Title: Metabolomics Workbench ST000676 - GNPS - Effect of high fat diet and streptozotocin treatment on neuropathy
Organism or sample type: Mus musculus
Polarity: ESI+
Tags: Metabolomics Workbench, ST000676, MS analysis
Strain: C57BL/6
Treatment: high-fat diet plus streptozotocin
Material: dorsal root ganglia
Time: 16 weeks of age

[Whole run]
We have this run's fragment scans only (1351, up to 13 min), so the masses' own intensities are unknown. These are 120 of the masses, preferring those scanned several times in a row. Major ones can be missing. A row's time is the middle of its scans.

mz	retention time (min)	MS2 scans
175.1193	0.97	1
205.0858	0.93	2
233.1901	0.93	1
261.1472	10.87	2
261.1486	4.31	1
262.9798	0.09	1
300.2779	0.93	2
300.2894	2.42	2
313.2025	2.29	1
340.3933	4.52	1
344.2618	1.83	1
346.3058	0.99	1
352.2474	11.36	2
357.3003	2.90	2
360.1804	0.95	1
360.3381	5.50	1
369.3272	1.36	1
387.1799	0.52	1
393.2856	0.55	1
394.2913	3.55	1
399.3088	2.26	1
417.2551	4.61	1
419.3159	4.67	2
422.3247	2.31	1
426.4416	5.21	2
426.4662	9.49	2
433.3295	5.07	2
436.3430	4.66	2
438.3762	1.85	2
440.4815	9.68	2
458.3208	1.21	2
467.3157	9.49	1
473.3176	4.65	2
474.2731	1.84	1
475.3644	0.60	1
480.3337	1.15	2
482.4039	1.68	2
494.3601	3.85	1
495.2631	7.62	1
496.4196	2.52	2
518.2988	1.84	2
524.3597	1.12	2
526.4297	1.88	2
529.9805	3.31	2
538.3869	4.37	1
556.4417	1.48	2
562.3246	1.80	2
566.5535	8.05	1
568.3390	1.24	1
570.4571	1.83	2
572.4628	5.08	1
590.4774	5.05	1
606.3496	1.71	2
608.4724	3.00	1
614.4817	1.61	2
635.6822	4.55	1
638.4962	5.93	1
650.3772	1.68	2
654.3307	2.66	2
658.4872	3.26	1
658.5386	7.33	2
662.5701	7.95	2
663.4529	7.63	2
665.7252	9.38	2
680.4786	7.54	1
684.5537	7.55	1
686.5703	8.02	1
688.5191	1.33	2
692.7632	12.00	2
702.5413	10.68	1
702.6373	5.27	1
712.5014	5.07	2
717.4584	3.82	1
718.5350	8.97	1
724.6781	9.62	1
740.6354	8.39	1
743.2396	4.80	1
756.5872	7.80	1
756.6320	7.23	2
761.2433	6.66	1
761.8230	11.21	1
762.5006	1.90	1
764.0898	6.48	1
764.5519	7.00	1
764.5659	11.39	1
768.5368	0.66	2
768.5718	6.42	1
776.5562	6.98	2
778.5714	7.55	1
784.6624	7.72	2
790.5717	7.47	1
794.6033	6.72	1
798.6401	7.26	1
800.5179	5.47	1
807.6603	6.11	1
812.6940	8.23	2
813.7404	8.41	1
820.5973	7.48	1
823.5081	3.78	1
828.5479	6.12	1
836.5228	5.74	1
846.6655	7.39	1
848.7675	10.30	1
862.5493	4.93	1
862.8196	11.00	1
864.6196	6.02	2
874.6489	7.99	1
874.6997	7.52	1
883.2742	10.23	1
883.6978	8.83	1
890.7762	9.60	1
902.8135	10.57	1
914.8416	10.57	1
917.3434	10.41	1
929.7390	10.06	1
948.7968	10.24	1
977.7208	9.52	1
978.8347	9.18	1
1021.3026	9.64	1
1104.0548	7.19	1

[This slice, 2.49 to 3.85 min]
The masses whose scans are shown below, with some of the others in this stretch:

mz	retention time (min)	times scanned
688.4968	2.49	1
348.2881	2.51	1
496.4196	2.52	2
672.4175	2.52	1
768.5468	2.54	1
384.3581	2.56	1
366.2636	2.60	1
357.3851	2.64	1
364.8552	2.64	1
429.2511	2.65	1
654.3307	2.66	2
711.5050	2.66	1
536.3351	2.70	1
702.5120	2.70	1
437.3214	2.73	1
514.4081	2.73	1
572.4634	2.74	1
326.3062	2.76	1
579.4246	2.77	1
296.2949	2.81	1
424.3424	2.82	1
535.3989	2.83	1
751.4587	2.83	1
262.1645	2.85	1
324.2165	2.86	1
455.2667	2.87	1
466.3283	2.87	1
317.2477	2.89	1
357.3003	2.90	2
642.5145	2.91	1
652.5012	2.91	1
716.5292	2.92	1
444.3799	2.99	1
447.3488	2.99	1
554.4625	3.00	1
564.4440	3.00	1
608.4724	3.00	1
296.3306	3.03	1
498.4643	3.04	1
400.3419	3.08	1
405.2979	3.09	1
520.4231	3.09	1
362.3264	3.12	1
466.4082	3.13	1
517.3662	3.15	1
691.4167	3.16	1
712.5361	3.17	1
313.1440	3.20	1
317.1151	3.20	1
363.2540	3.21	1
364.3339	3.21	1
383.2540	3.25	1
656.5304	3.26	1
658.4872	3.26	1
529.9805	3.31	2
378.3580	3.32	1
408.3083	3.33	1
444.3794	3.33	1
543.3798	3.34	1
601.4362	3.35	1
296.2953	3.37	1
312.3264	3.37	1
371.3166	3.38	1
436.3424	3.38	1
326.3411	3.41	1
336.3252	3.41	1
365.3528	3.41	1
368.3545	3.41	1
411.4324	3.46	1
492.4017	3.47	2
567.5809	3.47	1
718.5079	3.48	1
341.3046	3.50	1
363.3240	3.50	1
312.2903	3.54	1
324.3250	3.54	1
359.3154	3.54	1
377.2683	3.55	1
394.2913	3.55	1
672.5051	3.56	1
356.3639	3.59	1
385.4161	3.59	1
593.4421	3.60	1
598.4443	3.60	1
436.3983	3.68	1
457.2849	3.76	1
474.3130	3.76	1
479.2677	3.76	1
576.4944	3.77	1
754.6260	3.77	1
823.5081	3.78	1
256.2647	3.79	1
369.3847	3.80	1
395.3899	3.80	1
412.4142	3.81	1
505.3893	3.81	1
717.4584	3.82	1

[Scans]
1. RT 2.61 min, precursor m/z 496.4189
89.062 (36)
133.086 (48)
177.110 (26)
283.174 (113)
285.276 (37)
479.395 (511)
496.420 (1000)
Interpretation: C26H58NO7+; most likely C26H54O7 as [M+NH4]+. No structure assigned. (p = 0.93). Class: Organooxygen compounds.
Peak assignments: m/z 496.420 C26H58NO7+ precursor; m/z 479.395 C26H55O7+ (NH3 lost); m/z 283.174 C12H27O7+

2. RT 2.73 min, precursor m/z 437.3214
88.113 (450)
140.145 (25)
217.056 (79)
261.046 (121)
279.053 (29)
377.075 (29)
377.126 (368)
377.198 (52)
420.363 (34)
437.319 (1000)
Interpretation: Small ions: 140.145 C9H18N+, 88.113 C5H14N+.

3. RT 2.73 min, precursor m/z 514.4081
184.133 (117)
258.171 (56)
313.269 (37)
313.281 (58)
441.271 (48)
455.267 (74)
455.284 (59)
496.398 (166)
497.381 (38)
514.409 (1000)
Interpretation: Tentative composition C29H56NO6+.

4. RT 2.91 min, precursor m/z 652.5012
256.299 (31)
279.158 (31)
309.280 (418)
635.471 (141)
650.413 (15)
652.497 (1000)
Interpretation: C34H70NO10+; most likely C34H66O10 as [M+NH4]+. No structure assigned. (p = 0.97).
Peak assignments: m/z 652.497 C34H70NO10+ precursor; m/z 635.471 C34H67O10+ (NH3 lost); m/z 309.280 C20H37O2+; m/z 279.158 C16H23O4+; m/z 256.299 C17H38N+
Ranked candidates for C34H66O10 [M+NH4]+: 46% CCCCCCCCC=CCCCCCCCC(=O)OCCOCCOCCOCCOCCOCCOCCOCCO; 54% other

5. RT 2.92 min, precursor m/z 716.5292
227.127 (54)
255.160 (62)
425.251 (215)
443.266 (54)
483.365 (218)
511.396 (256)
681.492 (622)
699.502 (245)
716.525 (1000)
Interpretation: Mass differences fit NH3 to 699.502, H2O + NH3 to 681.492.

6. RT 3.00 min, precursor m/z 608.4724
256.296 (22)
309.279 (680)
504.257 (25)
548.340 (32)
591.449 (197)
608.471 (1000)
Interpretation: C32H66NO9+; most likely C32H62O9 as [M+NH4]+. No structure assigned. (p = 0.98).
Peak assignments: m/z 608.471 C32H66NO9+ precursor; m/z 591.449 C32H63O9+ (NH3 lost); m/z 309.279 C20H37O2+
Ranked candidates for C32H62O9 [M+NH4]+: 16% CCCCCCCCC=CCCCCCCCC(=O)OCCOCCOCCOCCOCCOCCOCCO (in silico); 84% other

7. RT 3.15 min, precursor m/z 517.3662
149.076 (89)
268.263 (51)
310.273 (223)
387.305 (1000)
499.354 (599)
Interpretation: C27H53N2O5S+; most likely C27H52N2O5S as [M+H]+. No structure assigned. (p = 0.94). Class: Fatty Acyls.
Peak assignments: m/z 499.354 C27H51N2O4S+ (H2O lost); m/z 387.305 C21H43N2O2S+; m/z 310.273 C19H36NO2+; m/z 268.263 C17H34NO+; m/z 149.076 C5H13N2OS+
Ranked candidates for C27H52N2O5S [M+H]+: 17% CCCCCCCCCCCCCCCC(=O)SCCNC(=O)CCNC(=O)C(O)C(C)(C)CO (in silico); 83% other

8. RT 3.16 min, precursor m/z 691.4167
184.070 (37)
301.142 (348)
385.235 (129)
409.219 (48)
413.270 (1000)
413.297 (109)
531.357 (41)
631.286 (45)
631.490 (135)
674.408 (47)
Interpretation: Tentative composition C40H60NaO8+. (p = 0.65).
Peak assignments: m/z 409.219 C20H34NaO7+

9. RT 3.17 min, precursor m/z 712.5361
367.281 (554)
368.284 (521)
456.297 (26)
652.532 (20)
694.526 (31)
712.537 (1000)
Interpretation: No confident match or formula.

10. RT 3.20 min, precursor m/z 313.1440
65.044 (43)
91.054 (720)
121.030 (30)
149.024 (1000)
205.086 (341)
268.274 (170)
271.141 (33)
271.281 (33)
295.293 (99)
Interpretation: [M+H]+ of C19H20O4; probably Benzyl butyl phthalate, CCCCOC(=O)c1ccccc1C(=O)OCc1ccccc1 or a near isomer. (p = 0.79). Class: Benzene and substituted derivatives.
Peak assignments: m/z 205.086 C12H13O3+; m/z 149.024 C8H5O3+; m/z 91.054 C7H7+
Ranked candidates for C19H20O4 [M+H]+: 44% Benzyl butyl phthalate, CCCCOC(=O)c1ccccc1C(=O)OCc1ccccc1; 56% other

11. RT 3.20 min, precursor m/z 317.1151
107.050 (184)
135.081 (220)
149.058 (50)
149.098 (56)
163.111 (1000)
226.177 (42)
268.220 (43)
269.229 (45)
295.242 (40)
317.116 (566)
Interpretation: Tentatively Dibutyl phthalate, CCCCOC(=O)c1ccccc1C(=O)OCCCC or a related isomer (C16H22O4, [M+K]+). Another ion of the same compound would help confirm this. (p = 0.56).
Peak assignments: m/z 317.116 C16H22KO4+ precursor; m/z 163.111 C11H15O+; m/z 135.081 C9H11O+; m/z 107.050 C7H7O+

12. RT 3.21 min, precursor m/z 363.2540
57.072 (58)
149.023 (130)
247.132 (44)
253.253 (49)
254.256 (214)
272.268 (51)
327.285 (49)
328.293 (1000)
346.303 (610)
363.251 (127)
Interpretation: Tentative composition C22H35O4+. Some main peaks are unassigned, so the spectrum may be mixed.

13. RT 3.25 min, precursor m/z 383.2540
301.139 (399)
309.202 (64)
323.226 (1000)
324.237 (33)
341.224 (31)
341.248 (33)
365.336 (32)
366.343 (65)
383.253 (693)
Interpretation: Tentative composition C20H40KO4+. Another ion of the same compound would help confirm this.

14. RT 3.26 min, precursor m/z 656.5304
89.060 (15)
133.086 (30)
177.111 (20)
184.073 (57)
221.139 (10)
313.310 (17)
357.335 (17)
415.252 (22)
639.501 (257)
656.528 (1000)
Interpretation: Tentatively CCCCCCCCCCCCCCCCOCCOCCOCCOCCOCCOCCOCCOCCOCCO or a related isomer (C34H70O10, [M+NH4]+). This scan alone may not settle the call. (p = 0.54).
Peak assignments: m/z 656.528 C34H74NO10+ precursor; m/z 639.501 C34H71O10+ (NH3 lost); m/z 415.252 C18H39O10+; m/z 357.335 C22H45O3+; m/z 313.310 C20H41O2+

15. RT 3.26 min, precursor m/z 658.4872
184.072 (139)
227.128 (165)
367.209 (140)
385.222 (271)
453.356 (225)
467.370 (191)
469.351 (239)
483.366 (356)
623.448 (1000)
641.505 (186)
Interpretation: Formula candidates: C36H68NO9+ 0.61. The first would be C36H64O9 as [M+NH4]+. Under C36H68NO9+: assigned product ions: 623.448 C36H63O8+, 483.366 C28H51O6+, 469.351 C27H49O6+, 467.370 C28H51O5+, 453.356 C27H49O5+, 385.222 C20H33O7+, 227.128 C12H19O4+.

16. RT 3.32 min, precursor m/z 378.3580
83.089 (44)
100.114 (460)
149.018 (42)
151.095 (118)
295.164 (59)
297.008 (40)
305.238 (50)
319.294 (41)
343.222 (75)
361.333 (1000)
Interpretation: Tentatively 2-[2-(2-pentadecoxyethoxy)ethoxy]ethanol, CCCCCCCCCCCCCCCOCCOCCOCCO or a related isomer (C21H44O4, [M+NH4]+). (p = 0.52).
Peak assignments: m/z 361.333 C21H45O4+ (NH3 lost)

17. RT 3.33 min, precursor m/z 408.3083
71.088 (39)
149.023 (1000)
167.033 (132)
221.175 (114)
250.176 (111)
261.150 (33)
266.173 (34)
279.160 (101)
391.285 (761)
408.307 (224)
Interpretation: C24H42NO4+; most likely C24H38O4 as [M+NH4]+. No structure assigned. (p = 0.87). Class: Benzene and substituted derivatives.
Peak assignments: m/z 408.307 C24H42NO4+ precursor; m/z 391.285 C24H39O4+ (NH3 lost); m/z 279.160 C16H23O4+; m/z 221.175 C11H25O4+; m/z 167.033 C8H7O4+; m/z 149.023 C8H5O3+

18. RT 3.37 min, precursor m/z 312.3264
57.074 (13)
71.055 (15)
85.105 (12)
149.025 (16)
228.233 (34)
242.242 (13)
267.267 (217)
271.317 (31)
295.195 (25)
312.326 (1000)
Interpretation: Tentative composition C20H42NO+. The call may need more than this one scan. (p = 0.75).
Peak assignments: m/z 312.326 C20H42NO+ precursor; m/z 267.267 C18H35O+ (C2H7N lost); m/z 228.233 C14H30NO+ (C6H12 lost)
Ranked candidates for C20H41NO [M+H]+: 7% Palmitamide, N-isobutyl-, CCCCCCCCCCCCCCCC(=O)NCC(C)C; 4% N-butylhexadecanamide, CCCCCCCCCCCCCCCC(=O)NCCCC; 89% other

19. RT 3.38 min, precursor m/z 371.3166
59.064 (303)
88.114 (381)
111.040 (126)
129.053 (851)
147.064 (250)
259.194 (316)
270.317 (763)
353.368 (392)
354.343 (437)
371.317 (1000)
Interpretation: C22H43O4+; most likely C22H42O4 as [M+H]+. No structure assigned.

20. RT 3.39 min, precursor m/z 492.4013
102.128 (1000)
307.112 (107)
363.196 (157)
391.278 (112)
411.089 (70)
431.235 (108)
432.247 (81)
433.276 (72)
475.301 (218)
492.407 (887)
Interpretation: Tentative composition C30H54NO4+. This scan alone may not settle the call. (p = 0.80)

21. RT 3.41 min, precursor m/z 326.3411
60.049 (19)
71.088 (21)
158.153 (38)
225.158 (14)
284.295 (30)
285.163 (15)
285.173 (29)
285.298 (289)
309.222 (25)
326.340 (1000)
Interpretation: Ion formula C21H44NO+; adduct and structure open.

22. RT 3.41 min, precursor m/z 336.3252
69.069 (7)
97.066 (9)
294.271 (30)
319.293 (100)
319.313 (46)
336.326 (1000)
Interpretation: Tentative composition C22H42NO+. Another ion of the same compound would help confirm this.

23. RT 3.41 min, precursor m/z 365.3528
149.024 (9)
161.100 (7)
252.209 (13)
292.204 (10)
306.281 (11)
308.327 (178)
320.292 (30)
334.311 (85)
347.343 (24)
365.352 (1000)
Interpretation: Mass differences fit H2O to 347.343, CH5N to 334.311.

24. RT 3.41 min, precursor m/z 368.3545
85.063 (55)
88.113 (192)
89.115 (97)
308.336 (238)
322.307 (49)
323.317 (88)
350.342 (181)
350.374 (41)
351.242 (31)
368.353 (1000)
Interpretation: Mass differences fit C2H4O2 to 308.336. Small ions: 88.113 C5H14N+.

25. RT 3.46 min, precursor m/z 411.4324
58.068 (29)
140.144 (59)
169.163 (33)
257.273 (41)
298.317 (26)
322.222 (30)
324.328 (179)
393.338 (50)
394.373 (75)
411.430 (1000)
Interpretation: Small ions: 140.144 C9H18N+.

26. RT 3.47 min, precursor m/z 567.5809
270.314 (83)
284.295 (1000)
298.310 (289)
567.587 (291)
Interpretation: Tentative composition C36H75N2O2+. (p = 0.69).
Peak assignments: m/z 567.587 C36H75N2O2+ precursor; m/z 298.310 C19H40NO+; m/z 284.295 C18H38NO+; m/z 270.314 C18H40N+

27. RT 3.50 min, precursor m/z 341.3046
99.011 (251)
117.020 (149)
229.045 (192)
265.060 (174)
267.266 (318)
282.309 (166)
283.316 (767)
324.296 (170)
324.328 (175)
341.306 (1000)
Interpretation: Tentative composition C21H41O3+.

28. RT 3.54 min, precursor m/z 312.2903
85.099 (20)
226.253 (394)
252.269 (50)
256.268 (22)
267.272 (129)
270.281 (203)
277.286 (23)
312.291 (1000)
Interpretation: Tentative composition C19H38NO2+. (p = 0.75).
Peak assignments: m/z 312.291 C19H38NO2+ precursor; m/z 270.281 C17H36NO+ (C2H2O lost); m/z 252.269 C17H34N+ (C2H4O2 lost); m/z 226.253 C15H32N+ (C4H6O2 lost)

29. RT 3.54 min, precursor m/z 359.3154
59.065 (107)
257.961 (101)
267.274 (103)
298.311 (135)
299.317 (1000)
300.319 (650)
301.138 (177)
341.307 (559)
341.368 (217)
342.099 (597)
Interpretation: Ion formula C21H43O4+; adduct and structure open.

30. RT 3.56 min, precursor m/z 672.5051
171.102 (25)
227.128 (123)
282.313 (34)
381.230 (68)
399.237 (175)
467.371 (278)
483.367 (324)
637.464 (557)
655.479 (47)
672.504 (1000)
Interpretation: Tentative composition C37H70NO9+.
Peak assignments: m/z 672.504 C37H70NO9+ precursor; m/z 655.479 C37H67O9+ (NH3 lost); m/z 637.464 C37H65O8+ (H2O + NH3 lost); m/z 483.367 C28H51O6+; m/z 467.371 C28H51O5+; m/z 399.237 C21H35O7+; m/z 227.128 C12H19O4+; m/z 171.102 C9H15O3+

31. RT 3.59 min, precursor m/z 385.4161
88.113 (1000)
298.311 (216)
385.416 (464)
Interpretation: Formula candidates: C24H53N2O+ 0.15. Small ions: 88.113 C5H14N+.

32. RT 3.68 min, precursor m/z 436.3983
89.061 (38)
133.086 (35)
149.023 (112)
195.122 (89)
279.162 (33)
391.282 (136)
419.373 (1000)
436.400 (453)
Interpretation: C24H54NO5+; most likely C24H50O5 as [M+NH4]+. No structure assigned. (p = 0.73). Class: Organooxygen compounds.
Peak assignments: m/z 436.400 C24H54NO5+ precursor; m/z 419.373 C24H51O5+ (NH3 lost); m/z 195.122 C8H19O5+
Ranked candidates for C24H50O5 [M+NH4]+: 38% 2-[2-[2-(2-hexadecoxyethoxy)ethoxy]ethoxy]ethanol, CCCCCCCCCCCCCCCCOCCOCCOCCOCCO; 62% other

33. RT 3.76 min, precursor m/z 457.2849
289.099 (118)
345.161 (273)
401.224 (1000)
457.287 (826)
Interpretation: C28H42O3P+; most likely C28H41O3P as [M+H]+. No structure assigned. (p = 0.71).
Peak assignments: m/z 457.287 C28H42O3P+ precursor; m/z 401.224 C24H34O3P+ (C4H8 lost); m/z 345.161 C20H26O3P+; m/z 289.099 C16H18O3P+
Ranked candidates for C28H41O3P [M+H]+: 27% CC(C)(C)c1cc(C(C)(C)C)c2op(O)oc3c(C(C)(C)C)cc(C(C)(C)C)cc3c2c1; 73% other

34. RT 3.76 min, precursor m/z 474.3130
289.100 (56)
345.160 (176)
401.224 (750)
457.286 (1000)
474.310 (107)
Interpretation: Comes out with scan 33, and the two masses fit one molecule, C28H41O3P, as [M+H]+ there and [M+NH4]+ here. So this ion is probably C28H45NO3P+.
Peak assignments: m/z 474.310 C28H45NO3P+ precursor; m/z 457.286 C28H42O3P+ (NH3 lost); m/z 401.224 C24H34O3P+ (C4H11N lost); m/z 345.160 C20H26O3P+; m/z 289.100 C16H18O3P+

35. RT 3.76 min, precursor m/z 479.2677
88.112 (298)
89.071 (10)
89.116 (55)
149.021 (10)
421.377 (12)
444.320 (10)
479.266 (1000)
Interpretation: Elutes with scan 33, and together they fit one molecule, C28H41O3P, as [M+H]+ there and [M+Na]+ here. So this ion is probably C28H41NaO3P+.

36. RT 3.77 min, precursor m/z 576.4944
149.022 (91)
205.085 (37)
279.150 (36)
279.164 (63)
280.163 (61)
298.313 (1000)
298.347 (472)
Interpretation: Tentative composition C36H66NO4+. This scan alone may not settle the call. (p = 0.71).
Peak assignments: m/z 298.347 C20H44N+; m/z 298.313 C19H40NO+

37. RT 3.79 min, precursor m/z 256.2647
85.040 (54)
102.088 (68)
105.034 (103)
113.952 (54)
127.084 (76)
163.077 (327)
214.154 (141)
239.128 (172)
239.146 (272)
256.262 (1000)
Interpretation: Tentative composition C16H34NO+. The call may need more than this one scan.

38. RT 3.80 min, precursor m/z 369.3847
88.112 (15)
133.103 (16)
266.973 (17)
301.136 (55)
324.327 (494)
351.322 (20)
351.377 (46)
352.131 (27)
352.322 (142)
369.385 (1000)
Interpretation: Formula candidates: C23H49N2O+ 0.39. Mass differences fit C2H7N to 324.327.

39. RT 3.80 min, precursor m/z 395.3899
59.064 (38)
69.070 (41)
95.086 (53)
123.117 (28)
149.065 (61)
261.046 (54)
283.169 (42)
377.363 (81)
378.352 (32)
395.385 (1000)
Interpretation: Small ions: 123.117 C9H15+, 95.086 C7H11+, 69.070 C5H9+.

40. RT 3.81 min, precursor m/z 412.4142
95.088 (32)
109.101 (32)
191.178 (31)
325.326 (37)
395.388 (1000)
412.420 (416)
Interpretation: C26H54NO2+; most likely C26H50O2 as [M+NH4]+. No structure assigned. (p = 0.80). Class: Fatty Acyls.
Peak assignments: m/z 395.388 C26H51O2+ (NH3 lost)

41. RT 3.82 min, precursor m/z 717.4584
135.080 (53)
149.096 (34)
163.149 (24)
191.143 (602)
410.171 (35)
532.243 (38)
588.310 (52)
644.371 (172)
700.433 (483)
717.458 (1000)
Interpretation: Tentatively Antioxidant TH-1790, Cc1cc(C(C)(C)C)c(O)c(C)c1Cn1c(=O)n(Cc2c(C)cc(C(C)(C)C)c(O)c2C)c(=O)n(Cc2c(C)cc(C(C)(C)C)c(O)c2C)c1=O (C42H57N3O6, [M+NH4]+). (p = 0.65). Class: Benzene and substituted derivatives.
Peak assignments: m/z 717.458 C42H61N4O6+ precursor; m/z 700.433 C42H58N3O6+ (NH3 lost); m/z 644.371 C38H50N3O6+ (C4H11N lost); m/z 588.310 C34H42N3O6+; m/z 532.243 C30H34N3O6+; m/z 410.171 C22H24N3O5+; m/z 191.143 C13H19O+; m/z 149.096 C10H13O+; m/z 135.080 C9H11O+
Ranked candidates for C42H57N3O6 [M+NH4]+: 65% Antioxidant TH-1790, Cc1cc(C(C)(C)C)c(O)c(C)c1Cn1c(=O)n(Cc2c(C)cc(C(C)(C)C)c(O)c2C)c(=O)n(Cc2c(C)cc(C(C)(C)C)c(O)c2C)c1=O; 35% other

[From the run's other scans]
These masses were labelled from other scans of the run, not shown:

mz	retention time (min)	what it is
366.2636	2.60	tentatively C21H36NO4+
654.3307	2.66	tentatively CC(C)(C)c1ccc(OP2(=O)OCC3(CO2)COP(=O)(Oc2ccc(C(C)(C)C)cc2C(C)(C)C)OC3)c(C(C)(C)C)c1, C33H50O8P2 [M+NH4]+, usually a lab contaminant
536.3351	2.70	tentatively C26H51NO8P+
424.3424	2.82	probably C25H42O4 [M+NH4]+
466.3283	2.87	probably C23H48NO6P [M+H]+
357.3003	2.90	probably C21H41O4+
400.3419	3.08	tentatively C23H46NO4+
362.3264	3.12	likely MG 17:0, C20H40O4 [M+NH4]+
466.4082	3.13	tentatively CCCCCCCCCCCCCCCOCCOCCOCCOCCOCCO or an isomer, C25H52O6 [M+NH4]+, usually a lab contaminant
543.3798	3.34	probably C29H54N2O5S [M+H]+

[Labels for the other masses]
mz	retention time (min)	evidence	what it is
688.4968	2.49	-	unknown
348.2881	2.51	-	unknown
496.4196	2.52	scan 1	probably C26H54O7 [M+NH4]+
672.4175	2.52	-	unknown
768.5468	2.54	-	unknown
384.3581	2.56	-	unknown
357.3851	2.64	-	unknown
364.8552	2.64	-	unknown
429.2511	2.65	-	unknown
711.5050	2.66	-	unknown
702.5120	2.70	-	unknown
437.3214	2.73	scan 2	unknown
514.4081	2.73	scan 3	tentatively C29H56NO6+
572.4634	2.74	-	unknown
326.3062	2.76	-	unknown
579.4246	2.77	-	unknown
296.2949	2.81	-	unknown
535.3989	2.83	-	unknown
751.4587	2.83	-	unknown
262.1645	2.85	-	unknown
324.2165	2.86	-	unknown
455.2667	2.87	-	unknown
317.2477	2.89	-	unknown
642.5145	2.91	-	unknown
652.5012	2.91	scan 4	probably C34H66O10 [M+NH4]+
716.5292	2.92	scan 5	unknown
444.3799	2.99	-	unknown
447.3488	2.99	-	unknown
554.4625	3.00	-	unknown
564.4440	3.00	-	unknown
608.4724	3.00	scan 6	probably C32H62O9 [M+NH4]+
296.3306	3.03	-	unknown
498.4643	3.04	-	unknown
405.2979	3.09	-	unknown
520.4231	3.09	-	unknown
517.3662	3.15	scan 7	probably C27H52N2O5S [M+H]+
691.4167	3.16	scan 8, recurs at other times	tentatively C40H60NaO8+ (perhaps background, or a peak's tail)
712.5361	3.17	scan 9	unknown
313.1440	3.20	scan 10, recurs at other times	likely Benzyl butyl phthalate or an isomer, C19H20O4 [M+H]+, usually a lab contaminant (perhaps background, or a peak's tail)
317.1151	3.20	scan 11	tentatively Dibutyl phthalate or an isomer, C16H22O4 [M+K]+, usually a lab contaminant
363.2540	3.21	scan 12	tentatively C22H35O4+ (the spectrum may be mixed)
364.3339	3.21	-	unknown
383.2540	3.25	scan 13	tentatively C20H40KO4+
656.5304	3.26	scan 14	tentatively CCCCCCCCCCCCCCCCOCCOCCOCCOCCOCCOCCOCCOCCOCCO or an isomer, C34H70O10 [M+NH4]+, usually a lab contaminant
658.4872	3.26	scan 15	unknown
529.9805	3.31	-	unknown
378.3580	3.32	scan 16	tentatively 2-[2-(2-pentadecoxyethoxy)ethoxy]ethanol or an isomer, C21H44O4 [M+NH4]+, usually a lab contaminant
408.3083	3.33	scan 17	probably C24H38O4 [M+NH4]+
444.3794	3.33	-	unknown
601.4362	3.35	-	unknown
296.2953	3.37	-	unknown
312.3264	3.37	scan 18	tentatively C20H42NO+
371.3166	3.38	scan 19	probably C22H42O4 [M+H]+
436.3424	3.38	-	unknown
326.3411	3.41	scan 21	probably C21H44NO+
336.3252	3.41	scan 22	tentatively C22H42NO+
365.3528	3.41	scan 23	unknown
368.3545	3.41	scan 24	unknown
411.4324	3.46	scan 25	unknown
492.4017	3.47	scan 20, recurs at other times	tentatively C30H54NO4+ (perhaps background, or a peak's tail)
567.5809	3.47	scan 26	tentatively C36H75N2O2+
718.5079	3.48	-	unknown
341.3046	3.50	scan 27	tentatively C21H41O3+
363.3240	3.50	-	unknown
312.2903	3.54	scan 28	tentatively C19H38NO2+
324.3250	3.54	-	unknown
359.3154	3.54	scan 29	probably C21H43O4+
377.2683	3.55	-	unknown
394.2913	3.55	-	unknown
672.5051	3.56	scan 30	tentatively C37H70NO9+
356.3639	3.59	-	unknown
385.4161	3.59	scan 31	unknown
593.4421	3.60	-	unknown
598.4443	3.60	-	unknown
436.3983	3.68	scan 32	probably C24H50O5 [M+NH4]+
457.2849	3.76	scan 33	probably C28H41O3P [M+H]+
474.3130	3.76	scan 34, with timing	probably [M+NH4]+ of the molecule that gives 457.2849 (C28H41O3P)
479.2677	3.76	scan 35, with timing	probably [M+Na]+ of the molecule that gives 457.2849 (C28H41O3P)
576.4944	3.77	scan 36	tentatively C36H66NO4+
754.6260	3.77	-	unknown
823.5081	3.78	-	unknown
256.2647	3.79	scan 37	tentatively C16H34NO+
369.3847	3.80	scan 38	unknown
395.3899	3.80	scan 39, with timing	probably [M+H]+ of the molecule that gives 412.4142 (C26H50O2)
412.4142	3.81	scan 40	probably C26H50O2 [M+NH4]+
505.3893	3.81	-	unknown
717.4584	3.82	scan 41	tentatively Antioxidant TH-1790, C42H57N3O6 [M+NH4]+, usually a lab contaminant

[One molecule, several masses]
- At 3.76 min, 3 masses probably come from one molecule, C28H41O3P: 457.2849 [M+H]+, 479.2677 [M+Na]+ and 474.3130 [M+NH4]+.
- At 3.81 min, 2 masses probably come from one molecule, C26H50O2: 412.4142 [M+NH4]+ and 395.3899 [M+H]+.